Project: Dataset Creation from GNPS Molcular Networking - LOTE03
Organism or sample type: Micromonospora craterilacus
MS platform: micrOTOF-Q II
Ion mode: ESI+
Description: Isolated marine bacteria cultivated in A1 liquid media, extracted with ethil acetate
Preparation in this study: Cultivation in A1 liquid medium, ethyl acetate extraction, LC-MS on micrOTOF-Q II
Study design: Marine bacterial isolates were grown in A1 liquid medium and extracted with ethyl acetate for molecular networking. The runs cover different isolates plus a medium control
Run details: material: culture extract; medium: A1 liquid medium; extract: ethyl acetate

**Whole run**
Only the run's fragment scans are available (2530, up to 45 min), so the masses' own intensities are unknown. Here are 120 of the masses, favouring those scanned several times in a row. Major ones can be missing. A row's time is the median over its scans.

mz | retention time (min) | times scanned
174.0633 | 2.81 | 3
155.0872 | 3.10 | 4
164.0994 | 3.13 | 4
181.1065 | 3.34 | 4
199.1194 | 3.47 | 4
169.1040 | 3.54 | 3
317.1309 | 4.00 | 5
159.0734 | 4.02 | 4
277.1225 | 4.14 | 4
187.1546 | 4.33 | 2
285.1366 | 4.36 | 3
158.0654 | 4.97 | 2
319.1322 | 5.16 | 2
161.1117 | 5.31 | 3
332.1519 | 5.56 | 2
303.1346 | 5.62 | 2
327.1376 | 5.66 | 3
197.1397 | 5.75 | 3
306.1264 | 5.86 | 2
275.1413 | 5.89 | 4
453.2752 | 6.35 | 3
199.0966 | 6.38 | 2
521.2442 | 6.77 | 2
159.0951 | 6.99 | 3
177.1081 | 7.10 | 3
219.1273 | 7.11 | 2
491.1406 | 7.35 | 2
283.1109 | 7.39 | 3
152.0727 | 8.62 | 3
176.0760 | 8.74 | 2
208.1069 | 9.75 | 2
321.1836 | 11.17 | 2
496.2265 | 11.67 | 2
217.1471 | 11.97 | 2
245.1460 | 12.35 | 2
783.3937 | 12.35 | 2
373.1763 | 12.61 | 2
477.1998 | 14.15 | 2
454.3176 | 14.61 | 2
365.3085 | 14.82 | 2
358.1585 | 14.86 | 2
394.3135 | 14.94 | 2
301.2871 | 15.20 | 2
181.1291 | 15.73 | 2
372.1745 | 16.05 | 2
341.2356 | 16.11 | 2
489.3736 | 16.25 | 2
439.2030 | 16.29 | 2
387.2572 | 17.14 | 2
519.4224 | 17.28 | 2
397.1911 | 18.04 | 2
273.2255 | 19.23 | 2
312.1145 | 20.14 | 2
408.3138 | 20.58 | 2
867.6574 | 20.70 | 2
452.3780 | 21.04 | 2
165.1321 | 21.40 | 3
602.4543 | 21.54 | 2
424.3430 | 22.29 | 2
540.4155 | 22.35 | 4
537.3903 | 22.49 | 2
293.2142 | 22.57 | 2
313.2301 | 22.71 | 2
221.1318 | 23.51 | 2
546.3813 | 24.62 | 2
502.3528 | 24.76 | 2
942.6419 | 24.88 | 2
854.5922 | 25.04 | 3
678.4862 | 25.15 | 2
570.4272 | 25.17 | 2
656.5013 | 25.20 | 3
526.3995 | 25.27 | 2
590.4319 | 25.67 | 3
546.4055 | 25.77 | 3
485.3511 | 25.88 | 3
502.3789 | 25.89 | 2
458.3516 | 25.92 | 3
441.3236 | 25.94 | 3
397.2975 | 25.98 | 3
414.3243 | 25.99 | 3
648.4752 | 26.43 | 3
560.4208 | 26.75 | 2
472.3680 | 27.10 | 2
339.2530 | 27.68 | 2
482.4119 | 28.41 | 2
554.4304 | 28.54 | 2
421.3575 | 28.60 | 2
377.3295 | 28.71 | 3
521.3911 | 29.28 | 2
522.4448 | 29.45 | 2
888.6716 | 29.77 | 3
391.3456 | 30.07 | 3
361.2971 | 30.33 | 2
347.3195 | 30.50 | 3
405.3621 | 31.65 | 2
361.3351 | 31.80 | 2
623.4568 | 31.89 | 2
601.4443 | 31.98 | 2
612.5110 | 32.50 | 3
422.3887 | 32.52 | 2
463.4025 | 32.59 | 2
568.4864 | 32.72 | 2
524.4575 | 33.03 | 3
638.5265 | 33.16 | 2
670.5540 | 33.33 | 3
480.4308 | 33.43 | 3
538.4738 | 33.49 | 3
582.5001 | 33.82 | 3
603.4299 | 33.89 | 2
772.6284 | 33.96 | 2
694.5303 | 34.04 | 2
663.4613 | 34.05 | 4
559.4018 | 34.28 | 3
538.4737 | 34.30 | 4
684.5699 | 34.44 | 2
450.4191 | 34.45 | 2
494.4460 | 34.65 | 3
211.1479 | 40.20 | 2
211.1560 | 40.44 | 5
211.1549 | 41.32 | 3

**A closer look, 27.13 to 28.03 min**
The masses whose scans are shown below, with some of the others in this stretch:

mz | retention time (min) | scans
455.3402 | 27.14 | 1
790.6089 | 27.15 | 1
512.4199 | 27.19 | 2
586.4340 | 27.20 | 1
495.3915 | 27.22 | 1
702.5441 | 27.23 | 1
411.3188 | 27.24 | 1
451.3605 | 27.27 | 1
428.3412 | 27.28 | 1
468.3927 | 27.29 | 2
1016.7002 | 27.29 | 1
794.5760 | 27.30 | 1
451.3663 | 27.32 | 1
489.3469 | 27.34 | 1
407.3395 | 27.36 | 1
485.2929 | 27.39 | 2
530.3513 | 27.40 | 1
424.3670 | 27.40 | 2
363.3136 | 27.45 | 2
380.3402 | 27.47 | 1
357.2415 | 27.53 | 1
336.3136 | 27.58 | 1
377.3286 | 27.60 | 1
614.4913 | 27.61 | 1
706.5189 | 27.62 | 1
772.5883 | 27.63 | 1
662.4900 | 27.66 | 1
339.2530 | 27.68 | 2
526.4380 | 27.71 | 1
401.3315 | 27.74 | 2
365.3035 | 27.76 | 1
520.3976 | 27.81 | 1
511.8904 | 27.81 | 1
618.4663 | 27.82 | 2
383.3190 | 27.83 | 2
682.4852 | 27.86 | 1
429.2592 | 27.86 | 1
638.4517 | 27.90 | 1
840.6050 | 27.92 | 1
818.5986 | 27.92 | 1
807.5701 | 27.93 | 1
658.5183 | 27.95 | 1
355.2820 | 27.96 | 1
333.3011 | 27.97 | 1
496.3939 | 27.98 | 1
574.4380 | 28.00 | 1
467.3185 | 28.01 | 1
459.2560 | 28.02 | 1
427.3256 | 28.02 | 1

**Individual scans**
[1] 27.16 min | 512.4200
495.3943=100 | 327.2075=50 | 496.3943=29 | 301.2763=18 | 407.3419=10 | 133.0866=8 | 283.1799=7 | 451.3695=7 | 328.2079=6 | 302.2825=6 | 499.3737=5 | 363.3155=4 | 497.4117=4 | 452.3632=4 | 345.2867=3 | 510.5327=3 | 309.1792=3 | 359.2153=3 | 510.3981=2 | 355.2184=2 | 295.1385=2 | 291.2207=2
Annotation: Tentatively Dodecylheptaglycol, CCCCCCCCCCCCOCCOCCOCCOCCOCCOCCOCCO or a related isomer (C26H54O8, [M+NH4]+).
Peak assignments: 495.3943 C26H55O8+ loss of NH3; 133.0866 C6H13O3+

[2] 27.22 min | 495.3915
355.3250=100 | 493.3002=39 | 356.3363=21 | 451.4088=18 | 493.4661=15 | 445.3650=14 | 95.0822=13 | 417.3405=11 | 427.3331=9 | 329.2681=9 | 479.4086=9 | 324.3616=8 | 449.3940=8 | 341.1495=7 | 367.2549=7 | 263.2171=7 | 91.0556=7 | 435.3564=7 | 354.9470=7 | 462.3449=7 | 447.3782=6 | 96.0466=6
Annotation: Comes out with scan 1, and the two masses fit one molecule, C26H54O8, as [M+NH4]+ there and [M+H]+ here. That would make the ion C26H55O8+.

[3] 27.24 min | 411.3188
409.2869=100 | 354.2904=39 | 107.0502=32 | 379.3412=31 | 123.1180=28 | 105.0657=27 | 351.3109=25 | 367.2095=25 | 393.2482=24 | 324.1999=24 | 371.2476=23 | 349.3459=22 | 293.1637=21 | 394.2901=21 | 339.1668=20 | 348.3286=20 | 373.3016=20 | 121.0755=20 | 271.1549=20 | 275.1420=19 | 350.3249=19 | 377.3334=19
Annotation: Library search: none. Formula: undetermined. Neutral losses: NH3 to 394.2901, H2S to 377.3334. By mass alone: 123.1180 C9H15+.

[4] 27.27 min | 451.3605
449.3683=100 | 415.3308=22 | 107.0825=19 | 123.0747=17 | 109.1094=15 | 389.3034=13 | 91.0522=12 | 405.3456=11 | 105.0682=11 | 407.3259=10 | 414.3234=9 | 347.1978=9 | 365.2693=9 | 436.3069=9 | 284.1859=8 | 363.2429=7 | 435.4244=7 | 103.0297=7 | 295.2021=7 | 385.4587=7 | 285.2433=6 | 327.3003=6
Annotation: Ion formula probably C24H51O7+. Another ion of the same compound would help confirm this. Some main peaks are unassigned, so the spectrum may be mixed.

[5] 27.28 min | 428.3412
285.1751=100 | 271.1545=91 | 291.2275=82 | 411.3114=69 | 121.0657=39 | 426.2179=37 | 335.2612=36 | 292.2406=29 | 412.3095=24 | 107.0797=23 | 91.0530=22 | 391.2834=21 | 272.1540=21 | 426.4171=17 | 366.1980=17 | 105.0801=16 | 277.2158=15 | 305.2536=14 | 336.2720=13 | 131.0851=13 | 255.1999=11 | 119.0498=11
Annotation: Ion formula probably C24H46NO5+. This scan alone may not settle the call.
Peak assignments: 412.3095 C23H42NO5+ loss of CH4; 411.3114 C24H43O5+ loss of NH3; 336.2720 C17H38NO5+ loss of C7H8; 335.2612 C21H35O3+; 271.1545 C14H23O5+; 131.0851 C10H11+; 121.0657 C8H9O+; 119.0498 C8H7O+; 91.0530 C7H7+

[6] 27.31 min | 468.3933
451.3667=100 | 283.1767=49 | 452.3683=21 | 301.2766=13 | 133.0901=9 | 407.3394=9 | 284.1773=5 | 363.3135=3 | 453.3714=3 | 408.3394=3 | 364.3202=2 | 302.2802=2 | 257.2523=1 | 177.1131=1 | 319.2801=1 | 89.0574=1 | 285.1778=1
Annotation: Tentatively Hexaethylene glycol monododecyl ether, CCCCCCCCCCCCOCCOCCOCCOCCOCCOCCO or a related isomer (C24H50O7, [M+NH4]+).
Peak assignments: 451.3667 C24H51O7+ loss of NH3; 407.3394 C22H47O6+ loss of C2H7NO; 283.1767 C12H27O7+

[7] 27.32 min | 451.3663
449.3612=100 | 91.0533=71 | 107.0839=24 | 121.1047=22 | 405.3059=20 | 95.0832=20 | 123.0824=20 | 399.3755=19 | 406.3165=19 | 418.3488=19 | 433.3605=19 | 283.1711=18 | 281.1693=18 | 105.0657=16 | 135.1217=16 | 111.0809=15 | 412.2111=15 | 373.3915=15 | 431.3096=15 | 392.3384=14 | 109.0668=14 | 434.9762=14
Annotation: Comes out with scan 6, and the two masses fit one molecule, C24H50O7, as [M+NH4]+ there and [M+H]+ here. The ion is then C24H51O7+.

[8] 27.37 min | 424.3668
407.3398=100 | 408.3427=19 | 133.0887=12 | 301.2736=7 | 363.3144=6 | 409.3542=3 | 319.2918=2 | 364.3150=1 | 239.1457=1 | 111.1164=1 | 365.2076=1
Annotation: Tentatively Laureth-5, CCCCCCCCCCCCOCCOCCOCCOCCOCCO or a related isomer (C22H46O6, [M+NH4]+).
Peak assignments: 407.3398 C22H47O6+ loss of NH3; 363.3144 C20H43O5+ loss of C2H7NO

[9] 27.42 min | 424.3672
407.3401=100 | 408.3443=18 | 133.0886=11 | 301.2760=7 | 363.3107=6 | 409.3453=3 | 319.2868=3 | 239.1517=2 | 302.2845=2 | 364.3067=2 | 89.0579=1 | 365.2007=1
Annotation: Tentatively Laureth-5, CCCCCCCCCCCCOCCOCCOCCOCCOCCO or a related isomer (C22H46O6, [M+NH4]+). Class: Organooxygen compounds.
Peak assignments: 407.3401 C22H47O6+ loss of NH3; 363.3107 C20H43O5+ loss of C2H7NO

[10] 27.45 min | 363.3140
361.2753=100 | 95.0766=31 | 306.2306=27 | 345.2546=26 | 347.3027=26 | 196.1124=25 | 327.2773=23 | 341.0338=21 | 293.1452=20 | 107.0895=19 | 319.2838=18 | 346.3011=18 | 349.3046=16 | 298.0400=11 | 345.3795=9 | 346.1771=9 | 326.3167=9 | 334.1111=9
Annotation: Ion formula probably C20H43O5+. Another ion of the same compound would help confirm this. Some main peaks are unassigned, so the spectrum may be mixed.

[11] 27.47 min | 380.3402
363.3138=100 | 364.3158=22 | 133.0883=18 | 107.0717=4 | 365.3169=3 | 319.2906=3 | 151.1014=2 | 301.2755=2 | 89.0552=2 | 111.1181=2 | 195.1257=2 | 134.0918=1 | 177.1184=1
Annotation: Likely 3,6,9,12-Tetraoxatetracosan-1-ol, CCCCCCCCCCCCOCCOCCOCCOCCO or a close isomer (C20H42O5, [M+NH4]+).
Peak assignments: 363.3138 C20H43O5+ loss of NH3

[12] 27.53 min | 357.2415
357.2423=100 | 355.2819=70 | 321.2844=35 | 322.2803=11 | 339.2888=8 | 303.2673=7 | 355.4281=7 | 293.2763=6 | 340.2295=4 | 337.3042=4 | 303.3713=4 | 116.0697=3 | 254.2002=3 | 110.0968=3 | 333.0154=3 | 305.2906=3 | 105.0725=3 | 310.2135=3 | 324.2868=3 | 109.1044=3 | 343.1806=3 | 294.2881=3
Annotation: Ion formula probably C18H38KO4+. Another ion of the same compound would help confirm this.

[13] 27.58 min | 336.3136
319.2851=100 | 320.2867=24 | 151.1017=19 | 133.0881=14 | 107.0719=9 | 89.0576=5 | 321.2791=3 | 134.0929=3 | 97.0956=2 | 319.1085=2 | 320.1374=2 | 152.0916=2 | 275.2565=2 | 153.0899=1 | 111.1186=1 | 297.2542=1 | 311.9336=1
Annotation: Likely Triethylene Glycol Monododecyl Ether, CCCCCCCCCCCCOCCOCCOCCO or a close isomer (C18H38O4, [M+NH4]+).
Peak assignments: 319.2851 C18H39O4+ loss of NH3; 107.0719 C4H11O3+

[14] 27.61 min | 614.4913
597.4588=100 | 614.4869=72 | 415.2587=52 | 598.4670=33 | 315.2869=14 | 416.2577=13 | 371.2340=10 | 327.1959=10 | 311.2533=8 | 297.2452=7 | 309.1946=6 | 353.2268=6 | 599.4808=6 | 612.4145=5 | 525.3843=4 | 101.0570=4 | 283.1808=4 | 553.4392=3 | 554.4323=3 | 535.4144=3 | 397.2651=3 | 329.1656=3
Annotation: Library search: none. Tentative formulas, best first: C37H64N3O4+ 0.09. Neutral losses: NH3 to 597.4588.

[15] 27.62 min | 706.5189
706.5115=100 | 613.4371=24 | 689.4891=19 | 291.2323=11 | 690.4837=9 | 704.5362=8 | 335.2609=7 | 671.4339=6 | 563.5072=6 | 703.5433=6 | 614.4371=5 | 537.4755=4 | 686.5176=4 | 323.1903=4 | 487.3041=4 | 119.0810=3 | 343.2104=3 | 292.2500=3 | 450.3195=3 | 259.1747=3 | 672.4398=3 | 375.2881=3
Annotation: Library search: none. Tentative formulas, best first: C43H68N3O5+ 0.20. Neutral losses: NH3 to 689.4891.

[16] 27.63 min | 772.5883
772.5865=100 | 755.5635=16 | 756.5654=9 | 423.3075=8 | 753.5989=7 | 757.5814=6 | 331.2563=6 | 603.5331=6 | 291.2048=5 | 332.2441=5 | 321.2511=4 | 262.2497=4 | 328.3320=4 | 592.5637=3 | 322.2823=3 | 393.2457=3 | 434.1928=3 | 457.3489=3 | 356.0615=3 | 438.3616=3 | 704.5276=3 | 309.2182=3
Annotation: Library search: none. Formula: undetermined. Neutral losses: NH3 to 755.5635, C5H8 to 704.5276.

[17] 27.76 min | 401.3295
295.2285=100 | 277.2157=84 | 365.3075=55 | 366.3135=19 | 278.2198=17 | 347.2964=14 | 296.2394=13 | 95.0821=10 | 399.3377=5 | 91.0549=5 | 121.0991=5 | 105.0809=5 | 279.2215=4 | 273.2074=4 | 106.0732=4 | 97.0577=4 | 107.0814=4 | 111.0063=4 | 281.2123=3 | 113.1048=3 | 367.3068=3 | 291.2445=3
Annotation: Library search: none. Formula: undetermined. Neutral losses: 2 H2O to 365.3075, 3 H2O to 347.2964.

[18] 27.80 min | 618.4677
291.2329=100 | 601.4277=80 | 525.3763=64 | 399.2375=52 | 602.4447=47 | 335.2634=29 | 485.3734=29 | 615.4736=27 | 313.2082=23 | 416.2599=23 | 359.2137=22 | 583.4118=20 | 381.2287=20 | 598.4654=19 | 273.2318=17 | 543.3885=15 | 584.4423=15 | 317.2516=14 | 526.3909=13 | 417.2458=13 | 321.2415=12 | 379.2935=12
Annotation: Ion formula probably C33H64NO9+. This scan alone may not settle the call.
Peak assignments: 601.4277 C33H61O9+ loss of NH3; 543.3885 C30H55O8+ loss of C3H9NO; 526.3909 C26H56NO9+ loss of C7H8; 525.3763 C30H53O7+; 417.2458 C21H37O8+; 416.2599 C21H38NO7+; 321.2415 C20H33O3+; 317.2516 C21H33O2+; 291.2329 C19H31O2+

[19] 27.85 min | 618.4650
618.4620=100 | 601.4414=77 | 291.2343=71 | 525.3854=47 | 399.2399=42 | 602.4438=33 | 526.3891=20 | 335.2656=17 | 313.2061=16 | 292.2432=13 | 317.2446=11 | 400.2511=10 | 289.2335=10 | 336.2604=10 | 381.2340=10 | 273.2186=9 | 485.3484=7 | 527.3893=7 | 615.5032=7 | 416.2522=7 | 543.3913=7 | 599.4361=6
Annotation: Ion formula probably C33H64NO9+.
Peak assignments: 618.4620 C33H64NO9+ (precursor); 543.3913 C30H55O8+ loss of C3H9NO; 485.3484 C27H49O7+; 400.2511 C17H38NO9+; 317.2446 C21H33O2+; 291.2343 C19H31O2+; 273.2186 C19H29O+

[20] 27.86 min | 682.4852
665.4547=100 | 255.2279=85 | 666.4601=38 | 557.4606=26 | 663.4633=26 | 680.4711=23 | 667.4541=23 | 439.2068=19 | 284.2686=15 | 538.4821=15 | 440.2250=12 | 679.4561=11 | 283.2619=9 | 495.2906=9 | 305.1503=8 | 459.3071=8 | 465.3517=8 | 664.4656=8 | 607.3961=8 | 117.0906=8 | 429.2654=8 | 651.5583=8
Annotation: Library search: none. Formula: undetermined. Neutral losses: NH3 to 665.4547.

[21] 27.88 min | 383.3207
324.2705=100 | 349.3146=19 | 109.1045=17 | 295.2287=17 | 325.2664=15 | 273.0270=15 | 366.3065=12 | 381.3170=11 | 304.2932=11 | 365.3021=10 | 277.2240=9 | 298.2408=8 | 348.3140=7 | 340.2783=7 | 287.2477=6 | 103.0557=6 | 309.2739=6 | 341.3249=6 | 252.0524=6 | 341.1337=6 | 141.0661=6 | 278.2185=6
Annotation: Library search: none. Formula: undetermined.

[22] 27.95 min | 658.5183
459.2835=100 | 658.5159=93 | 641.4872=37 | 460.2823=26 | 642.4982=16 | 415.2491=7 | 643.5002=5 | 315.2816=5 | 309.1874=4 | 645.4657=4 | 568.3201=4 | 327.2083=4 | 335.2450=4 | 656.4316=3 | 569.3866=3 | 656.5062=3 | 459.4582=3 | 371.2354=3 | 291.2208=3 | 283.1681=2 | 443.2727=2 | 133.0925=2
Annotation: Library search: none. Tentative formulas, best first: C37H73NO6P+ 0.35. Neutral losses: NH3 to 641.4872.

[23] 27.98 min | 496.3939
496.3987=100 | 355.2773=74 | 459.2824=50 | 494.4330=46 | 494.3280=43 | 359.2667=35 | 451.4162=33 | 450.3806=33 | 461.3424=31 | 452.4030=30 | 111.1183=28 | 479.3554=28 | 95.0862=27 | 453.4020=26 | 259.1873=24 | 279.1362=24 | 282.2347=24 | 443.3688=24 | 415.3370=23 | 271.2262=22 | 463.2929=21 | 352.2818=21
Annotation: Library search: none. Formula: undetermined. Neutral losses: CO2 to 452.4030. By mass alone: 111.1183 C8H15+, 95.0862 C7H11+.

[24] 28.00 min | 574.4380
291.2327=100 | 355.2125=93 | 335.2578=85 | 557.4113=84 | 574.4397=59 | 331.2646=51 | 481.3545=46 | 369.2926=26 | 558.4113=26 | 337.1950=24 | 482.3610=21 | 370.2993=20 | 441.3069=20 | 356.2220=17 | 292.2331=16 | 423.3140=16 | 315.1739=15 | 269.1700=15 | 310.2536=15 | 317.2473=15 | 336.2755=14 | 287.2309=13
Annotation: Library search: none. Formula: undetermined. Neutral losses: NH3 to 557.4113.

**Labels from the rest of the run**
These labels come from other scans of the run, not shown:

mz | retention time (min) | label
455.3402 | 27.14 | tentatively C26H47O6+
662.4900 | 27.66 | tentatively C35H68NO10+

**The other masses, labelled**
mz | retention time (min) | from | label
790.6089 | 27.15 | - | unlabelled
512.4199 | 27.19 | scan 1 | tentatively Dodecylheptaglycol or an isomer, C26H54O8 [M+NH4]+, usually a lab contaminant
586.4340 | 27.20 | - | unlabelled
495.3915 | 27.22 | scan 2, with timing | probably [M+H]+ of the molecule that gives 512.4199 (tentatively Dodecylheptaglycol or an isomer), usually a lab contaminant
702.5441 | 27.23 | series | likely a PEG-type polymer or detergent, in a series 44.026 Da apart in neutral mass
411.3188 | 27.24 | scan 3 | unlabelled
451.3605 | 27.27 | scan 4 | tentatively C24H51O7+ (the spectrum may be mixed)
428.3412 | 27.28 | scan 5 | tentatively C24H46NO5+, in a PEG-type series, so probably a contaminant
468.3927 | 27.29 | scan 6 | tentatively Hexaethylene glycol monododecyl ether or an isomer, C24H50O7 [M+NH4]+, usually a lab contaminant
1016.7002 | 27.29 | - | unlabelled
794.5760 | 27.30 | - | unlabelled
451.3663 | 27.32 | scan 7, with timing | probably [M+H]+ of the molecule that gives 468.3927 (tentatively Hexaethylene glycol monododecyl ether or an isomer), usually a lab contaminant
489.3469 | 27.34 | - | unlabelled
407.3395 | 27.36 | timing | probably [M+H]+ of the molecule that gives 424.3670 (tentatively Laureth-5 or an isomer), usually a lab contaminant
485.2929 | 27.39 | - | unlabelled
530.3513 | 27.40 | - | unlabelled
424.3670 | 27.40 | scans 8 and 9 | tentatively Laureth-5 or an isomer, C22H46O6 [M+NH4]+, usually a lab contaminant
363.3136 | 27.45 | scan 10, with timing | probably [M+H]+ of the molecule that gives 380.3402 (likely 3,6,9,12-Tetraoxatetracosan-1-ol or an isomer), usually a lab contaminant
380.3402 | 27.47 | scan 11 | likely 3,6,9,12-Tetraoxatetracosan-1-ol or an isomer, C20H42O5 [M+NH4]+, usually a lab contaminant
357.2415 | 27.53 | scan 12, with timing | probably [M+K]+ of the molecule that gives 336.3136 (likely Triethylene Glycol Monododecyl Ether or an isomer), usually a lab contaminant
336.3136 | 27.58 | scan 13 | likely Triethylene Glycol Monododecyl Ether or an isomer, C18H38O4 [M+NH4]+, usually a lab contaminant
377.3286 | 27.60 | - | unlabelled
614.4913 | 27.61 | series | likely a PEG-type polymer or detergent, in a series 44.026 Da apart in neutral mass
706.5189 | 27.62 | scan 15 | unlabelled
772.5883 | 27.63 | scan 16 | unlabelled
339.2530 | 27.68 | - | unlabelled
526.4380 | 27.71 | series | likely a PEG-type polymer or detergent, in a series 44.026 Da apart in neutral mass
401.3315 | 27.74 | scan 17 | unlabelled
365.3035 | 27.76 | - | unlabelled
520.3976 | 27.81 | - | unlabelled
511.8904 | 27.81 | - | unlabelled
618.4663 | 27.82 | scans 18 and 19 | tentatively C33H64NO9+
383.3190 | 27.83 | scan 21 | unlabelled
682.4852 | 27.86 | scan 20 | unlabelled
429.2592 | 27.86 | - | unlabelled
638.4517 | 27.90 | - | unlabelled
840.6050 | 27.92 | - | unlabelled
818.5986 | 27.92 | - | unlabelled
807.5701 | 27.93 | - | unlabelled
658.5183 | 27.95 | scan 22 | unlabelled
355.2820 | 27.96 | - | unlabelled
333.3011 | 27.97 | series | likely a PEG-type polymer or detergent, in a series 44.026 Da apart in neutral mass
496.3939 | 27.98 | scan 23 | unlabelled
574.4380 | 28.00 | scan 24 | unlabelled
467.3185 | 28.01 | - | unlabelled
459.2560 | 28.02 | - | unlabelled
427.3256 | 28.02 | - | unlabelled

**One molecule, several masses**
- At 27.19 min, 2 masses probably come from one molecule, tentatively Dodecylheptaglycol or an isomer (C26H54O8), usually a lab contaminant: 512.4199 [M+NH4]+ and 495.3915 [M+H]+.
- At 27.29 min, 2 masses probably come from one molecule, tentatively Hexaethylene glycol monododecyl ether or an isomer (C24H50O7), usually a lab contaminant: 468.3927 [M+NH4]+ and 451.3663 [M+H]+.
- At 27.40 min, 2 masses probably come from one molecule, tentatively Laureth-5 or an isomer (C22H46O6), usually a lab contaminant: 424.3670 [M+NH4]+ and 407.3395 [M+H]+.
- At 27.47 min, 2 masses probably come from one molecule, likely 3,6,9,12-Tetraoxatetracosan-1-ol or an isomer (C20H42O5), usually a lab contaminant: 380.3402 [M+NH4]+ and 363.3136 [M+H]+.
- At 27.58 min, 2 masses probably come from one molecule, likely Triethylene Glycol Monododecyl Ether or an isomer (C18H38O4), usually a lab contaminant: 336.3136 [M+NH4]+ and 357.2415 [M+K]+.